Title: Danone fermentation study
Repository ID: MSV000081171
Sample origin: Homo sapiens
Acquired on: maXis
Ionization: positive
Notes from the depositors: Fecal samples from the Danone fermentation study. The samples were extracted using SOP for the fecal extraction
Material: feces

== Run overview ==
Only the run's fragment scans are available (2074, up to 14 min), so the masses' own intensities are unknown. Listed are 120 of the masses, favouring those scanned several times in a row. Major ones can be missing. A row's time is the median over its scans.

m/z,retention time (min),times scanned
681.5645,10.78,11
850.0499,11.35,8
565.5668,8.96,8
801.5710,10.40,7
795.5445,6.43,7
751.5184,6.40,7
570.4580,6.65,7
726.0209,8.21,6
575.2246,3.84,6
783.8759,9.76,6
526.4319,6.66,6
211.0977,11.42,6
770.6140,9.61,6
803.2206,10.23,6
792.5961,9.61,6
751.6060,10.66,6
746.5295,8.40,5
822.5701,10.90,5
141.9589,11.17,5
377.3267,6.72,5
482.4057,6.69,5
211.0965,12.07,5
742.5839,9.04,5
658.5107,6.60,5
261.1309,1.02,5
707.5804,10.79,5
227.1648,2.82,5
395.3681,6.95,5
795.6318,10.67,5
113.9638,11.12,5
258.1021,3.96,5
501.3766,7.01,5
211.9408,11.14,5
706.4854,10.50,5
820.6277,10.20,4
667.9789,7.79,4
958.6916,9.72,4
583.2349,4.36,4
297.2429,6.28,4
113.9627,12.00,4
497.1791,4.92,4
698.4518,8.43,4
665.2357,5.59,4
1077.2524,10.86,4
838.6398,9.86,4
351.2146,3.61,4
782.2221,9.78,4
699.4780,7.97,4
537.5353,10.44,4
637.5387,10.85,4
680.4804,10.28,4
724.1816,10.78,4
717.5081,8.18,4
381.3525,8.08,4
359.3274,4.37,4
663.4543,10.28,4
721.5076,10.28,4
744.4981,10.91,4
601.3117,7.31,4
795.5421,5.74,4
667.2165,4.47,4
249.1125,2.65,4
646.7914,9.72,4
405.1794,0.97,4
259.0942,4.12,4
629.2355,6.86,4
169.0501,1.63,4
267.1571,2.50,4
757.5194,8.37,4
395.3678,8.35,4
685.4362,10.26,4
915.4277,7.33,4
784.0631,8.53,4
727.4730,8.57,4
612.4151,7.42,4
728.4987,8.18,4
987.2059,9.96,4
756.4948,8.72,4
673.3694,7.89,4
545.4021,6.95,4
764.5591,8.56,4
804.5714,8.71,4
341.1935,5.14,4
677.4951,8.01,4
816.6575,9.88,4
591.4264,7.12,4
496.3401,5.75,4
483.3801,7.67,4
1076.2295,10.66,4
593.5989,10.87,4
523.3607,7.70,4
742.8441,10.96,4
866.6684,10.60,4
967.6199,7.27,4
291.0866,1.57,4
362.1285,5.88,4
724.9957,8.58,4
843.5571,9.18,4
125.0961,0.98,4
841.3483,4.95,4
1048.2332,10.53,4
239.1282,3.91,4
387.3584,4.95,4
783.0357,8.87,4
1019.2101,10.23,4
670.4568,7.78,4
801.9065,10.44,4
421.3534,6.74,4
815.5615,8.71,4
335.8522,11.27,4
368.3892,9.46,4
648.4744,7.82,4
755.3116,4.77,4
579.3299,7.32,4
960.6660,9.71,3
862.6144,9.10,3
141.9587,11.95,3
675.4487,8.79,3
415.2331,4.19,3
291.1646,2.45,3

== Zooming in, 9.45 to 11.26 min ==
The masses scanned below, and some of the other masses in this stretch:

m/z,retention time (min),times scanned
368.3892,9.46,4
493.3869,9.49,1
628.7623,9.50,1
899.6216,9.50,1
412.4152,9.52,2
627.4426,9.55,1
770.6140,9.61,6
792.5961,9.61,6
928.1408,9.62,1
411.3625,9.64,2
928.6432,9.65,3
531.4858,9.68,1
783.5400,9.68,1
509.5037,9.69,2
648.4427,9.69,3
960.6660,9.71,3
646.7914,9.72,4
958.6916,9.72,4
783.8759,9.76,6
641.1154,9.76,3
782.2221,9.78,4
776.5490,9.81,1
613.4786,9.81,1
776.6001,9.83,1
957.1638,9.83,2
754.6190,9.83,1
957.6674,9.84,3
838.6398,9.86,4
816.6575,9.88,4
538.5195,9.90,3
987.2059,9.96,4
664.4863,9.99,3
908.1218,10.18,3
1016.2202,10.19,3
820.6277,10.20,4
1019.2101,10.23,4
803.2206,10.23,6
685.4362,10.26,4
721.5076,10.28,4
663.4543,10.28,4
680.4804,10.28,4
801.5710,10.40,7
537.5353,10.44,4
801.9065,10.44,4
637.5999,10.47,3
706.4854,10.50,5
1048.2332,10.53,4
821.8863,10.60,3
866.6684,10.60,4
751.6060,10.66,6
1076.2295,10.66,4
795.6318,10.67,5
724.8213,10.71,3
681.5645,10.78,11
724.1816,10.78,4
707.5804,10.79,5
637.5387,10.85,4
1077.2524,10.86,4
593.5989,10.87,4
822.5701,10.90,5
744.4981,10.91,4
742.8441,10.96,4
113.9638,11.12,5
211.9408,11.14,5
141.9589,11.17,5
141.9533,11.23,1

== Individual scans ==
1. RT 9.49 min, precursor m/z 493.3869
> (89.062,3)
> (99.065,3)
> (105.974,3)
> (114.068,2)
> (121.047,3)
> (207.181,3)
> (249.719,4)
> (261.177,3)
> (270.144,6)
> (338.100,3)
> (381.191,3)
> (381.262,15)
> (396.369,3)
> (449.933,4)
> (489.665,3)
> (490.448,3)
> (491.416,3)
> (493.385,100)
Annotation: Ion formula probably C28H54NaO5+. A better scan would help confirm this.

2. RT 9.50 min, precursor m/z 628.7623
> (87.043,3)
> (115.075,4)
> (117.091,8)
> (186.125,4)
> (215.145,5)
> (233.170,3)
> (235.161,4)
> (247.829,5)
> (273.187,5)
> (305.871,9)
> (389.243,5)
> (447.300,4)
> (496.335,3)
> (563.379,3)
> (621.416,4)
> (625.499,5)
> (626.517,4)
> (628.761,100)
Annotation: Likely inorganic or metal-containing ion. A better scan would help confirm this.

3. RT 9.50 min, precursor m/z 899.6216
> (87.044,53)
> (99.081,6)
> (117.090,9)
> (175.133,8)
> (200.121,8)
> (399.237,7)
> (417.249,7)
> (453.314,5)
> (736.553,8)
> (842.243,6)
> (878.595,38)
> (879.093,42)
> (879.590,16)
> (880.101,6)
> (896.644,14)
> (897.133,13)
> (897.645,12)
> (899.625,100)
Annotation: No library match. No formula scored well. Small ions: 99.081 C6H11O+, 87.044 C4H7O2+.

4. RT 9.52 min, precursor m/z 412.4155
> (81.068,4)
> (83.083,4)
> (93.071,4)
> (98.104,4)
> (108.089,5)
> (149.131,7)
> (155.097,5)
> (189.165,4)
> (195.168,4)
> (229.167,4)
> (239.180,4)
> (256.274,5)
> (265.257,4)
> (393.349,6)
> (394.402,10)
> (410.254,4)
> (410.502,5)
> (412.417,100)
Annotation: Ion formula probably C26H54NO2+.

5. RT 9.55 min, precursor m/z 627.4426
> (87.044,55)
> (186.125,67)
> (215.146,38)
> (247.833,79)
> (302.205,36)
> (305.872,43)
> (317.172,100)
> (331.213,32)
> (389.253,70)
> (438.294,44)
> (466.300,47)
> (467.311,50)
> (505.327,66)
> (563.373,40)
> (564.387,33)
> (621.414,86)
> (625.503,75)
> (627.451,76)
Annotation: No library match. No formula scored well. Small ions: 87.044 C4H7O2+.

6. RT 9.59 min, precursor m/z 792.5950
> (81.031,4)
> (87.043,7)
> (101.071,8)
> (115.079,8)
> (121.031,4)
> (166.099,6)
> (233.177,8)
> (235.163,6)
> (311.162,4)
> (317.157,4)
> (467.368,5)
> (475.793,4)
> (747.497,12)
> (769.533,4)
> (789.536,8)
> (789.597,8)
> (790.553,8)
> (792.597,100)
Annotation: Ion formula probably C44H83NNaO9+. This ion alone may not settle the call.

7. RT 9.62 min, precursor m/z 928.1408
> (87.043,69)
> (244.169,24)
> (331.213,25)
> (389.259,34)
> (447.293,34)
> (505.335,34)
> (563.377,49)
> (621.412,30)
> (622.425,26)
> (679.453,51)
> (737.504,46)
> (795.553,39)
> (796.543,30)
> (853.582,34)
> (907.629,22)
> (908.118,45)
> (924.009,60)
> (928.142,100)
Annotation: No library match. No formula scored well. Small ions: 87.043 C4H7O2+.

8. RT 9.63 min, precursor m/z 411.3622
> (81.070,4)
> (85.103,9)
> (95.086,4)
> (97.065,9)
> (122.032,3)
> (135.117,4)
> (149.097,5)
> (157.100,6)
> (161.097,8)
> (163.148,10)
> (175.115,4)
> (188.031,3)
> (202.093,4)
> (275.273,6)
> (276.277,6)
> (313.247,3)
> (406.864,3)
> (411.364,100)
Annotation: Ion formula probably C29H47O+.

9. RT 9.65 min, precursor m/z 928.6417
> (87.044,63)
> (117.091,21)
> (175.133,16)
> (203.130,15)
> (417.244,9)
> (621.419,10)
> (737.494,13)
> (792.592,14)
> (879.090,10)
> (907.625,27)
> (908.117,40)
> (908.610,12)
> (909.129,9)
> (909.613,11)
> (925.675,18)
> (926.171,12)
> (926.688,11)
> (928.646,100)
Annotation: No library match. No formula scored well. Small ions: 117.091 C6H13O2+, 87.044 C4H7O2+.

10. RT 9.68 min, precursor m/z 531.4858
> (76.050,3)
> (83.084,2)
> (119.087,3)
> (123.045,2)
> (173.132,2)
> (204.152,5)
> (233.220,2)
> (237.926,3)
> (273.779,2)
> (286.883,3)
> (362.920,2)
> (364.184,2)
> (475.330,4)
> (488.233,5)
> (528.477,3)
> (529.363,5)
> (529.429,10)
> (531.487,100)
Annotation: Ion formula probably C32H64N2NaO2+. This ion alone may not settle the call.

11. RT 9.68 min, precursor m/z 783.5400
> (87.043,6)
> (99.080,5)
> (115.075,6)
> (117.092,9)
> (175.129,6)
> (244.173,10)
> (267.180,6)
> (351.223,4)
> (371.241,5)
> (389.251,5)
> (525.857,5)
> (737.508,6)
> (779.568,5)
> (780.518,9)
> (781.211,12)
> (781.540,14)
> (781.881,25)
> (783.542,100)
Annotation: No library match. No formula scored well. Small ions: 117.092 C6H13O2+, 115.075 C6H11O2+, 87.043 C4H7O2+.

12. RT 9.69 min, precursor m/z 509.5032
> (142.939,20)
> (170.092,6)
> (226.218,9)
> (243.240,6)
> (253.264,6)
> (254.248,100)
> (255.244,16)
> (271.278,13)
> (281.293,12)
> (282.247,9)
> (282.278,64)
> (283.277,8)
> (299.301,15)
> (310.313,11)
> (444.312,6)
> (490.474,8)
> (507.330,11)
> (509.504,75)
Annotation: Ion formula probably C32H65N2O2+. Likely class: Fatty Acyls.
Assigned peaks:
253.264 = C16H33N2+
254.248 = C16H32NO+
255.244 = C15H31N2O+
281.293 = C18H37N2+
282.278 = C18H36NO+
509.504 = precursor
Possible structures for C32H64N2O2 [M+H]+ (probability):
N-[2-(tetradecanoylamino)ethyl]hexadecanamide, CCCCCCCCCCCCCCCC(=O)NCCNC(=O)CCCCCCCCCCCCC 14%
N-[4-(tetradecanoylamino)butyl]tetradecanamide, CCCCCCCCCCCCCC(=O)NCCCCNC(=O)CCCCCCCCCCCCC 3%
not listed 83%

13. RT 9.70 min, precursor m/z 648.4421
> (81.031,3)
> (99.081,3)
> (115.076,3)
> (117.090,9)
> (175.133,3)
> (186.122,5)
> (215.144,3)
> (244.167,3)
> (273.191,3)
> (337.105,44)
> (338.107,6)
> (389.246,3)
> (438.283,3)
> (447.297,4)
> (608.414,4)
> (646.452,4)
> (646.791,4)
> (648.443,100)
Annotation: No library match. No formula scored well. Small ions: 115.076 C6H11O2+, 99.081 C6H11O+.

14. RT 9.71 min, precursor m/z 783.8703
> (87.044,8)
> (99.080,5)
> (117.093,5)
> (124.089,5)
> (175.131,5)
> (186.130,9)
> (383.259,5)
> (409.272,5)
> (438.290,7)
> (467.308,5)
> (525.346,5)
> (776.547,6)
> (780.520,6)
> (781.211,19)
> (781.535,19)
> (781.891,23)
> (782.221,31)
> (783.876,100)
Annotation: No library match. No formula scored well. Small ions: 87.044 C4H7O2+.

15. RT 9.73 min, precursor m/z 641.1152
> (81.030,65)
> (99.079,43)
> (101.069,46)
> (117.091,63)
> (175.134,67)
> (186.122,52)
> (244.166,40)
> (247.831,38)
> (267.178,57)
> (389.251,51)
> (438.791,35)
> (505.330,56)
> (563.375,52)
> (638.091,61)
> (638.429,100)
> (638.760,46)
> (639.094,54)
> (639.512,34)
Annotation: Ion formula probably C30H25O16+. A better scan would help confirm this. Some main peaks are unassigned, so the spectrum may be mixed.

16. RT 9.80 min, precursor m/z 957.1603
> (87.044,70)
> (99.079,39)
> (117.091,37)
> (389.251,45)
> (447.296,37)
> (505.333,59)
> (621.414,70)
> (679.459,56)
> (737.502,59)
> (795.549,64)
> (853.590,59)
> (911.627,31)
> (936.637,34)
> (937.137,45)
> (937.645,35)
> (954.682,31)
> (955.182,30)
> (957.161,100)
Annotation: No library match. No formula scored well. Small ions: 117.091 C6H13O2+, 87.044 C4H7O2+.

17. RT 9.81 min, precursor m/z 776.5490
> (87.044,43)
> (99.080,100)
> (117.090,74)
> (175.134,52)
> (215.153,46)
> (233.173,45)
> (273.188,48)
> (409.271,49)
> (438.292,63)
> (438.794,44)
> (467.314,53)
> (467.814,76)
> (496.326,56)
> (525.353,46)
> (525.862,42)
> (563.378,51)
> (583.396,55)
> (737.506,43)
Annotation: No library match. No formula scored well. Small ions: 99.080 C6H11O+, 87.044 C4H7O2+.

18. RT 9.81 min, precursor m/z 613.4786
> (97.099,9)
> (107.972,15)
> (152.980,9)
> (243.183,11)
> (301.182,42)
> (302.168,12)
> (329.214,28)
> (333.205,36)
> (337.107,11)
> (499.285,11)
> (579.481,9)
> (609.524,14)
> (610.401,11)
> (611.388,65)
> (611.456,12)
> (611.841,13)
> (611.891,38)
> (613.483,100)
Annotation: Ion formula probably C39H65O5+. A better scan would help confirm this.

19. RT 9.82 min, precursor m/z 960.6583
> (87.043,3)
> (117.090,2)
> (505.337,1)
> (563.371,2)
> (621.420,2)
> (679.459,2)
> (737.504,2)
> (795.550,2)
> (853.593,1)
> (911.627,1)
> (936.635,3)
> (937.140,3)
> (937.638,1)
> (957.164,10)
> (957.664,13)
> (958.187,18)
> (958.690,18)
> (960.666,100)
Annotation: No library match. No formula scored well. Small ions: 87.043 C4H7O2+.

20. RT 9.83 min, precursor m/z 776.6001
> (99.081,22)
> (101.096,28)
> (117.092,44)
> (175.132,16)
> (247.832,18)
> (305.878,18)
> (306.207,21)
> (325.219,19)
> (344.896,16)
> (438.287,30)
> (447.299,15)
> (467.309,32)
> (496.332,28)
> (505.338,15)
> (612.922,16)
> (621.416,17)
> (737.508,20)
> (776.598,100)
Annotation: The ion is C44H83NNaO8+. This ion alone may not settle the call.

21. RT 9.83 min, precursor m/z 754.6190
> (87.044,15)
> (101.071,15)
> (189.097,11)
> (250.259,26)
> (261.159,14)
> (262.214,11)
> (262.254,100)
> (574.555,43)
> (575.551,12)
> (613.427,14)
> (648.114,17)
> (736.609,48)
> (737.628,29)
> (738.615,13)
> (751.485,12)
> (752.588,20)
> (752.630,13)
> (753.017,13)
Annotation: Likely formula C44H83NO8 ([M+H]+, ion C44H84NO8+).
Assigned peaks:
87.044 = C4H7O2+
262.254 = C18H32N+
574.555 = C38H72NO2+
575.551 = C42H71+
736.609 = C44H82NO7+ loss of H2O

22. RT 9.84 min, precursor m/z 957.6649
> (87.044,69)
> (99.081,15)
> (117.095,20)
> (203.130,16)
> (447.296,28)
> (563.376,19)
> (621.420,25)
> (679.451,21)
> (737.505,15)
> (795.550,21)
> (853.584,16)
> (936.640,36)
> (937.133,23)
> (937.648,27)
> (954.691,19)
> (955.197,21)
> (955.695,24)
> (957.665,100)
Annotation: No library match. No formula scored well. Small ions: 99.081 C6H11O+, 87.044 C4H7O2+.

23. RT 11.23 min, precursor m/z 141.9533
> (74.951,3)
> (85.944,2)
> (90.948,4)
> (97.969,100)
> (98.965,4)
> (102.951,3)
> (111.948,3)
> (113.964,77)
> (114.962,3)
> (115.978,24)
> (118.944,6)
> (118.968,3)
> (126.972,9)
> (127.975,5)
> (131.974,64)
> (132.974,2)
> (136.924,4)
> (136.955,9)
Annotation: Likely inorganic or metal-containing ion.

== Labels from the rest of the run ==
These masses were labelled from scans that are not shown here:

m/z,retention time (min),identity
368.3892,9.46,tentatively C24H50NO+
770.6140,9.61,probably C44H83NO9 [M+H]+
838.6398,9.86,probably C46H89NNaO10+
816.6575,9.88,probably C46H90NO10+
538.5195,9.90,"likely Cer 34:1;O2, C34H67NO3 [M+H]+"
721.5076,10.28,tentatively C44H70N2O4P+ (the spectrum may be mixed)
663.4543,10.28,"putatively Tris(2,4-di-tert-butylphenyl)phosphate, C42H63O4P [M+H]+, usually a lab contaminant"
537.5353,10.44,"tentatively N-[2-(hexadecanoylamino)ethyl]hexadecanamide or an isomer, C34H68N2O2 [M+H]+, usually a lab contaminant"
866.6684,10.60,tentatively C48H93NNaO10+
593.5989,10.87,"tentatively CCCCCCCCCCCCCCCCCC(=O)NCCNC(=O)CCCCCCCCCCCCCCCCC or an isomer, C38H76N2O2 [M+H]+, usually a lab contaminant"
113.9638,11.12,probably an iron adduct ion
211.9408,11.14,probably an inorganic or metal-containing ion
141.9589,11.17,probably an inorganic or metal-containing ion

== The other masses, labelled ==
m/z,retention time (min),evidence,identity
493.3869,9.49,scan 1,tentatively C28H54NaO5+
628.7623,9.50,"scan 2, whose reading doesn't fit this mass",no label
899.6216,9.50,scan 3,no label
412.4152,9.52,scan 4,tentatively C26H54NO2+
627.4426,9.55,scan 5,no label
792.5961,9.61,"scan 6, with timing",probably [M+Na]+ of the molecule that gives 770.6140 (C44H83NO9)
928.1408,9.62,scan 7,no label
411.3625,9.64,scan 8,tentatively C29H47O+
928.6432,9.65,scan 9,no label
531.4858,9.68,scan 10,tentatively C32H64N2NaO2+
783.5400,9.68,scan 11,no label
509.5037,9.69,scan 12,tentatively C32H65N2O2+
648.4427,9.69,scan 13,no label
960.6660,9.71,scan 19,no label
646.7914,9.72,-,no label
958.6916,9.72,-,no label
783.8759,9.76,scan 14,no label
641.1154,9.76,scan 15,tentatively C30H25O16+ (the spectrum may be mixed)
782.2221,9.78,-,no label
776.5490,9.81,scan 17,no label
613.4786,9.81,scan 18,tentatively C39H65O5+
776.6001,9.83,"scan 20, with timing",probably [M+Na]+ of the molecule that gives 754.6190 (C44H83NO8)
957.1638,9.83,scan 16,no label
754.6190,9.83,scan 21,probably C44H83NO8 [M+H]+
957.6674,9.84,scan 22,no label
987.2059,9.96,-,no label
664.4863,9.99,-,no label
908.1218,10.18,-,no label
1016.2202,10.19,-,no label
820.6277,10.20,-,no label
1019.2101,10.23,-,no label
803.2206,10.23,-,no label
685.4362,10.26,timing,"probably [M+Na]+ of the molecule that gives 663.4543 (putatively Tris(2,4-di-tert-butylphenyl)phosphate), usually a lab contaminant"
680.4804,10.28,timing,"probably [M+NH4]+ of the molecule that gives 663.4543 (putatively Tris(2,4-di-tert-butylphenyl)phosphate), usually a lab contaminant"
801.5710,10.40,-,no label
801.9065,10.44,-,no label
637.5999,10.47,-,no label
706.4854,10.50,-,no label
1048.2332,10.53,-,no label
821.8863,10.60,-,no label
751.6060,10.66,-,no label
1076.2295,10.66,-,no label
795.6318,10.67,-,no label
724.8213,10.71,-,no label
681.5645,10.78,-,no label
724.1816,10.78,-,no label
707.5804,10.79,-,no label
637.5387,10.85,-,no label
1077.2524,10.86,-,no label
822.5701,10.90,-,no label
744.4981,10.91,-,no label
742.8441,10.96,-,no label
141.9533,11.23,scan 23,probably an inorganic or metal-containing ion

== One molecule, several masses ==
- At 9.61 min, 2 masses probably come from one molecule, C44H83NO9: 770.6140 [M+H]+ and 792.5961 [M+Na]+.
- At 9.83 min, 2 masses probably come from one molecule, C44H83NO8: 754.6190 [M+H]+ and 776.6001 [M+Na]+.
- At 10.28 min, 3 masses probably come from one molecule, putatively Tris(2,4-di-tert-butylphenyl)phosphate (C42H63O4P), usually a lab contaminant: 663.4543 [M+H]+, 685.4362 [M+Na]+ and 680.4804 [M+NH4]+.